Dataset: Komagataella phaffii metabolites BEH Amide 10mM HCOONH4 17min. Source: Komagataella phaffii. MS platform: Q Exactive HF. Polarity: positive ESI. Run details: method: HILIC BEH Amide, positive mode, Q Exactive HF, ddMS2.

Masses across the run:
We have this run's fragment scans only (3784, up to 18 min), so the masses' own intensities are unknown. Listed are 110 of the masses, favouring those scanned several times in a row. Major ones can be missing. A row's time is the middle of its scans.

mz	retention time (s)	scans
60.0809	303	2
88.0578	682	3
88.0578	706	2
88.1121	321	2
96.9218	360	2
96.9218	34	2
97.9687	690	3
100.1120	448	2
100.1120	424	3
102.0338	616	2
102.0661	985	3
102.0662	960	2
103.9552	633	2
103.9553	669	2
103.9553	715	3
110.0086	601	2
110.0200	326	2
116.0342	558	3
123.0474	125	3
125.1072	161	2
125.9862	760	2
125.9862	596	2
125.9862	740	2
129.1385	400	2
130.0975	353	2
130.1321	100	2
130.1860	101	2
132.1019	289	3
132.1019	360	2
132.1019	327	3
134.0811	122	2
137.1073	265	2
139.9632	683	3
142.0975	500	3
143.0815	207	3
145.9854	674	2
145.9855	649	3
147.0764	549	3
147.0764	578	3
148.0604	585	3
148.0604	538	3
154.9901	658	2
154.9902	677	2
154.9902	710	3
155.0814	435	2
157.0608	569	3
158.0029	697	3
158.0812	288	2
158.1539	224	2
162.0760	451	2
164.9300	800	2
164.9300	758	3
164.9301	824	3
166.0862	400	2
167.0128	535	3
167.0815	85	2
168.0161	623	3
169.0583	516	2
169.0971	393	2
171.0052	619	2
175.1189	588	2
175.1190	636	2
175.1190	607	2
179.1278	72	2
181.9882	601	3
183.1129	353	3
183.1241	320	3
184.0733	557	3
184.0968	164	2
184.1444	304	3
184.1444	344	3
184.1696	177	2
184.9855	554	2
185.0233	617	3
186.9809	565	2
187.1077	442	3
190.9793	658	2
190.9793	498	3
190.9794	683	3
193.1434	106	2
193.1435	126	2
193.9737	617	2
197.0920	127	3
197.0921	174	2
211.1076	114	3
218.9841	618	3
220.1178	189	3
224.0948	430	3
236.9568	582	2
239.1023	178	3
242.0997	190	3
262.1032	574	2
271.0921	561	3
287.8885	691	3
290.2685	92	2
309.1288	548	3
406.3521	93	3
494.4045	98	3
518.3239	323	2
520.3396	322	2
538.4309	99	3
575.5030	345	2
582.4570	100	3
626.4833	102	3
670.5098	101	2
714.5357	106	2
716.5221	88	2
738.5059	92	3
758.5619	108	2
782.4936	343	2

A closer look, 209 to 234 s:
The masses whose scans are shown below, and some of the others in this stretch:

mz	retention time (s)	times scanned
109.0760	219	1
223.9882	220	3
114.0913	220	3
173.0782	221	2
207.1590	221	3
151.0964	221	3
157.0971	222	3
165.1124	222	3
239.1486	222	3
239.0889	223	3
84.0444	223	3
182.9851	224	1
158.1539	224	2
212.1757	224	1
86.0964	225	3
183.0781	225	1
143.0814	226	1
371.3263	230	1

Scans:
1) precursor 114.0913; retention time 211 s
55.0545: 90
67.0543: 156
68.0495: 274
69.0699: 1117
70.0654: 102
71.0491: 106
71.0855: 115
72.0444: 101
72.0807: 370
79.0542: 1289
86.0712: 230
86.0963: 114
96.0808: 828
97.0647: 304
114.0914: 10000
Ion formula C6H12NO+; adduct and structure open.
Peaks:
- m/z 55.0545 C4H7+
- m/z 67.0543 C5H7+
- m/z 68.0495 C4H6N+
- m/z 69.0699 C5H9+
- m/z 70.0654 C4H8N+
- m/z 71.0491 C4H7O+
- m/z 71.0855 C5H11+
- m/z 72.0444 C3H6NO+
- m/z 72.0807 C4H10N+
- m/z 79.0542 C6H7+
- m/z 86.0963 C5H12N+
- m/z 96.0808 C6H10N+
- m/z 97.0647 C6H9O+
- m/z 114.0914 precursor

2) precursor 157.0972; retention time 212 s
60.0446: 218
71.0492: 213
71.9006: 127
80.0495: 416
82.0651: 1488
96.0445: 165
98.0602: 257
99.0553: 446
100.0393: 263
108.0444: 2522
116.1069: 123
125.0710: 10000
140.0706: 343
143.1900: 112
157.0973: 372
Likely formula C7H12N2O2 ([M+H]+, ion C7H13N2O2+).
Peaks:
- m/z 80.0495 C5H6N+
- m/z 82.0651 C5H8N+
- m/z 99.0553 C4H7N2O+
- m/z 108.0444 C6H6NO+
- m/z 125.0710 C6H9N2O+
- m/z 157.0973 precursor

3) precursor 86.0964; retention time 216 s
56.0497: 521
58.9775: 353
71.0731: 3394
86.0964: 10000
Ion formula C5H12N+; adduct and structure open.
Peaks:
- m/z 56.0497 C3H6N+
- m/z 86.0964 precursor

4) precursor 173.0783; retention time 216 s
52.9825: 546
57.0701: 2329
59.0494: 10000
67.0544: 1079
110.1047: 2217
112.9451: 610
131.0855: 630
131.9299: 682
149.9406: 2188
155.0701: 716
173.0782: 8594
Best ion formula, uncertain: C6H14NaO4+.
Peaks:
- m/z 57.0701 C4H9+
- m/z 59.0494 C3H7O+
- m/z 67.0544 C5H7+
- m/z 173.0782 precursor

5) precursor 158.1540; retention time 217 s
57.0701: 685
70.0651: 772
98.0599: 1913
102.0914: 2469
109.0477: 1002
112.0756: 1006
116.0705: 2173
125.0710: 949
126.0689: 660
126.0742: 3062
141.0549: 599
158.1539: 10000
Likely formula C9H19NO ([M+H]+, ion C9H20NO+).

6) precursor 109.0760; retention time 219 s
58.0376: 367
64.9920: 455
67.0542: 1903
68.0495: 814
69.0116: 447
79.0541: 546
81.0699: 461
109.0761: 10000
Ion formula C6H9N2+; adduct and structure open. Class: Diazines.
Peaks:
- m/z 67.0542 C5H7+
- m/z 68.0495 C4H6N+
- m/z 109.0761 precursor

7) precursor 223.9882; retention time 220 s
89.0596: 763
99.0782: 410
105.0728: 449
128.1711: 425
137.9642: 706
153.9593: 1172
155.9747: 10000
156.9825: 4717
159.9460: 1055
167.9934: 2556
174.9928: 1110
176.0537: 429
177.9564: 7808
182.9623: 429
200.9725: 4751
Likely inorganic or metal-containing ion.

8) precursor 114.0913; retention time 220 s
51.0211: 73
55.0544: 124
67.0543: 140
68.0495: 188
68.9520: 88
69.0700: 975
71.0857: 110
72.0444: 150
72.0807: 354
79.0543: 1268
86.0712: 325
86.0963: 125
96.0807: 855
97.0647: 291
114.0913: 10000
[M+H]+ of C6H11NO; probably Caprolactam, OC1=NCCCCC1 or a near isomer.
Peaks:
- m/z 55.0544 C4H7+
- m/z 67.0543 C5H7+
- m/z 68.0495 C4H6N+
- m/z 69.0700 C5H9+
- m/z 71.0857 C5H11+
- m/z 72.0444 C3H6NO+
- m/z 72.0807 C4H10N+
- m/z 79.0543 C6H7+
- m/z 86.0963 C5H12N+
- m/z 96.0807 C6H10N+
- m/z 97.0647 C6H9O+
- m/z 114.0913 precursor
Candidates for C6H11NO [M+H]+, with the chance of each:
- 41% Caprolactam, OC1=NCCCCC1
- 7% Cyclohexanone oxime, ON=C1CCCCC1
- 52% not listed

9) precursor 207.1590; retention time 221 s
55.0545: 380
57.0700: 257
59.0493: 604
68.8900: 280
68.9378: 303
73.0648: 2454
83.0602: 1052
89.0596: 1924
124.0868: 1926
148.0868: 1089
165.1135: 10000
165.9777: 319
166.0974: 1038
Likely formula C10H22O4 ([M+H]+, ion C10H23O4+).

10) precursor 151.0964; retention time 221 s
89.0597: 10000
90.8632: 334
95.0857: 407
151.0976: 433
Likely formula C6H14O4 ([M+H]+, ion C6H15O4+).
Peaks:
- m/z 89.0597 C4H9O2+
- m/z 151.0976 precursor
Candidates for C6H14O4 [M+H]+, with the chance of each:
- 48% Triethylene glycol, OCCOCCOCCO
- 52% not listed

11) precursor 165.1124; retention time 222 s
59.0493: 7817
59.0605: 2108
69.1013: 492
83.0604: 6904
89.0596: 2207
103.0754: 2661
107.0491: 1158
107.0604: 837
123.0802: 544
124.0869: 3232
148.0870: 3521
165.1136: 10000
Ion formula C7H17O4+; adduct and structure open.

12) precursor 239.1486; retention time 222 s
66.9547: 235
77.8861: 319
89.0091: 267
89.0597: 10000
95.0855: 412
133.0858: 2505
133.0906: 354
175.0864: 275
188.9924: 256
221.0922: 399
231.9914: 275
[M+H]+ of C10H22O6; probably pentaethylene glycol, OCCOCCOCCOCCOCCO or a near isomer.
Peaks:
- m/z 89.0597 C4H9O2+
- m/z 95.0855 C7H11+
- m/z 133.0858 C6H13O3+
Candidates for C10H22O6 [M+H]+, with the chance of each:
- 44% pentaethylene glycol, OCCOCCOCCOCCOCCO
- 56% not listed

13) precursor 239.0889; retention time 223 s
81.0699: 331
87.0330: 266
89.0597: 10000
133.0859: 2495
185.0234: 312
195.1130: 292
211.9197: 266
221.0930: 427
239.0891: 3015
Likely formula C10H16O5 ([M+Na]+, ion C10H16NaO5+).
Peaks:
- m/z 89.0597 C4H9O2+
- m/z 133.0859 C6H13O3+
- m/z 239.0891 precursor

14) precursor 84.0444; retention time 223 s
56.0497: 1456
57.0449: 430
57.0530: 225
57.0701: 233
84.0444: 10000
Likely formula C4H5NO ([M+H]+, ion C4H6NO+).
Peaks:
- m/z 56.0497 C3H6N+
- m/z 84.0444 precursor

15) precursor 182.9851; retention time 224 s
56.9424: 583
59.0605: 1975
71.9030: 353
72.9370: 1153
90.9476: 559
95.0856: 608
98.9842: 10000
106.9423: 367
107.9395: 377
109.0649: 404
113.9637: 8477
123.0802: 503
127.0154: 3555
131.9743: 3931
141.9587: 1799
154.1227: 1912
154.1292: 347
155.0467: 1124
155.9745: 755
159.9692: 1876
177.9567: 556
Likely inorganic or metal-containing ion.

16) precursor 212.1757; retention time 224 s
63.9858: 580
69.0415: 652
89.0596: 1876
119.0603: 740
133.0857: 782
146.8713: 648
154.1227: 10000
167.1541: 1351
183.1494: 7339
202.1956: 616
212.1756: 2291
Best ion formula, uncertain: C11H22N3O+.
Peaks:
- m/z 154.1227 C9H16NO+
- m/z 167.1541 C10H19N2+
- m/z 183.1494 C10H19N2O+
- m/z 212.1756 precursor

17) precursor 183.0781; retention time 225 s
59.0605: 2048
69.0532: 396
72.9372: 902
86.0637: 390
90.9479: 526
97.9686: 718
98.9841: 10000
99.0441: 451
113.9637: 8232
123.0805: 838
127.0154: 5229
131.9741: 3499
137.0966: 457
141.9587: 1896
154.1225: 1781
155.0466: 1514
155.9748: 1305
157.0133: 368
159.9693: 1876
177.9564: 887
Ion formula C6H16O4P+; adduct and structure open. A better scan would help confirm this. Much of the strong signal is not assigned to this ion.

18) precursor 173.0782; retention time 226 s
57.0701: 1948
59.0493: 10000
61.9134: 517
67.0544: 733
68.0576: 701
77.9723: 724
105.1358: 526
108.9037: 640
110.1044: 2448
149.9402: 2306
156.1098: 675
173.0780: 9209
Best ion formula, uncertain: C6H14NaO4+.
Peaks:
- m/z 57.0701 C4H9+
- m/z 59.0493 C3H7O+
- m/z 67.0544 C5H7+
- m/z 173.0780 precursor

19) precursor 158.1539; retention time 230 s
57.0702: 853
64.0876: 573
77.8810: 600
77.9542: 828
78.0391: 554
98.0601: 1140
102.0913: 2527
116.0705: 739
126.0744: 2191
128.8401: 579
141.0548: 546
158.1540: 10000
Likely formula C9H19NO ([M+H]+, ion C9H20NO+).

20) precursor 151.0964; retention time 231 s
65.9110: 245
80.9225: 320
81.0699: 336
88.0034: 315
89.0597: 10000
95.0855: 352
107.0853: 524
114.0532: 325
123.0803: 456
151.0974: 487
[M+H]+ of C6H14O4, probably Triethylene glycol, OCCOCCOCCO.
Peaks:
- m/z 89.0597 C4H9O2+ from *CCOCCO
- m/z 151.0974 precursor
Candidates for C6H14O4 [M+H]+, with the chance of each:
- 80% Triethylene glycol, OCCOCCOCCO
- 20% not listed

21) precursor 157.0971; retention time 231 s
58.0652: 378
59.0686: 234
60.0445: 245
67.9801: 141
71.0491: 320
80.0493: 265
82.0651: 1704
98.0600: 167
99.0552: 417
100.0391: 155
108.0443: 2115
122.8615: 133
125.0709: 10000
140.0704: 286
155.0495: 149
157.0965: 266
Likely formula C7H12N2O2 ([M+H]+, ion C7H13N2O2+).
Peaks:
- m/z 82.0651 C5H8N+
- m/z 99.0552 C4H7N2O+
- m/z 108.0443 C6H6NO+
- m/z 125.0709 C6H9N2O+
- m/z 157.0965 precursor

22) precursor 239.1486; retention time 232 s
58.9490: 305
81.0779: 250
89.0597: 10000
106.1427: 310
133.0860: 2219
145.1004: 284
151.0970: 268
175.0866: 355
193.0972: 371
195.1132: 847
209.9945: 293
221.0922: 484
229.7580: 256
[M+H]+ of C10H22O6; best candidate, uncertain: pentaethylene glycol, OCCOCCOCCOCCOCCO.
Peaks:
- m/z 89.0597 C4H9O2+
- m/z 133.0860 C6H13O3+
Candidates for C10H22O6 [M+H]+, with the chance of each:
- 68% pentaethylene glycol, OCCOCCOCCOCCOCCO
- 32% not listed

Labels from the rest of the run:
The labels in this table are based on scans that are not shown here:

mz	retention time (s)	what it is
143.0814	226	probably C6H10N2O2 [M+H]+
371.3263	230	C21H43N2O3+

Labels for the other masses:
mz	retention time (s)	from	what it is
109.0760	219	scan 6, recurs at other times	C6H9N2+ (perhaps background, or a peak's tail)
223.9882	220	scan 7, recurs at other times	probably an inorganic or metal-containing ion (perhaps background, or a peak's tail)
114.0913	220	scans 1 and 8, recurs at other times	likely Caprolactam or an isomer, C6H11NO [M+H]+, usually a lab contaminant (perhaps background, or a peak's tail)
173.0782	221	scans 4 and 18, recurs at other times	tentatively C6H14NaO4+ (perhaps background, or a peak's tail)
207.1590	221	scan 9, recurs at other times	probably C10H22O4 [M+H]+ (perhaps background, or a peak's tail)
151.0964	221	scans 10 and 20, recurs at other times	likely Triethylene glycol, C6H14O4 [M+H]+, usually a lab contaminant (perhaps background, or a peak's tail)
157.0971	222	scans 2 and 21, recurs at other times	probably C7H12N2O2 [M+H]+ (perhaps background, or a peak's tail)
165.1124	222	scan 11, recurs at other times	probably C7H17O4+ (perhaps background, or a peak's tail)
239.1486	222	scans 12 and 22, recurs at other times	likely pentaethylene glycol or an isomer, C10H22O6 [M+H]+, usually a lab contaminant (perhaps background, or a peak's tail)
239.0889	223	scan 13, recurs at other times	probably C10H16O5 [M+Na]+ (perhaps background, or a peak's tail)
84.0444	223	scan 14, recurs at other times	probably C4H5NO [M+H]+ (perhaps background, or a peak's tail)
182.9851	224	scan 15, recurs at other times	probably an inorganic or metal-containing ion (perhaps background, or a peak's tail)
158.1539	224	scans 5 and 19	probably C9H19NO [M+H]+
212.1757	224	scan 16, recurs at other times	tentatively C11H22N3O+ (perhaps background, or a peak's tail)
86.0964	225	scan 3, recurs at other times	C5H12N+ (perhaps background, or a peak's tail)
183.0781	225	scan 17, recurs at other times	probably C6H16O4P+ (the spectrum may be mixed) (perhaps background, or a peak's tail)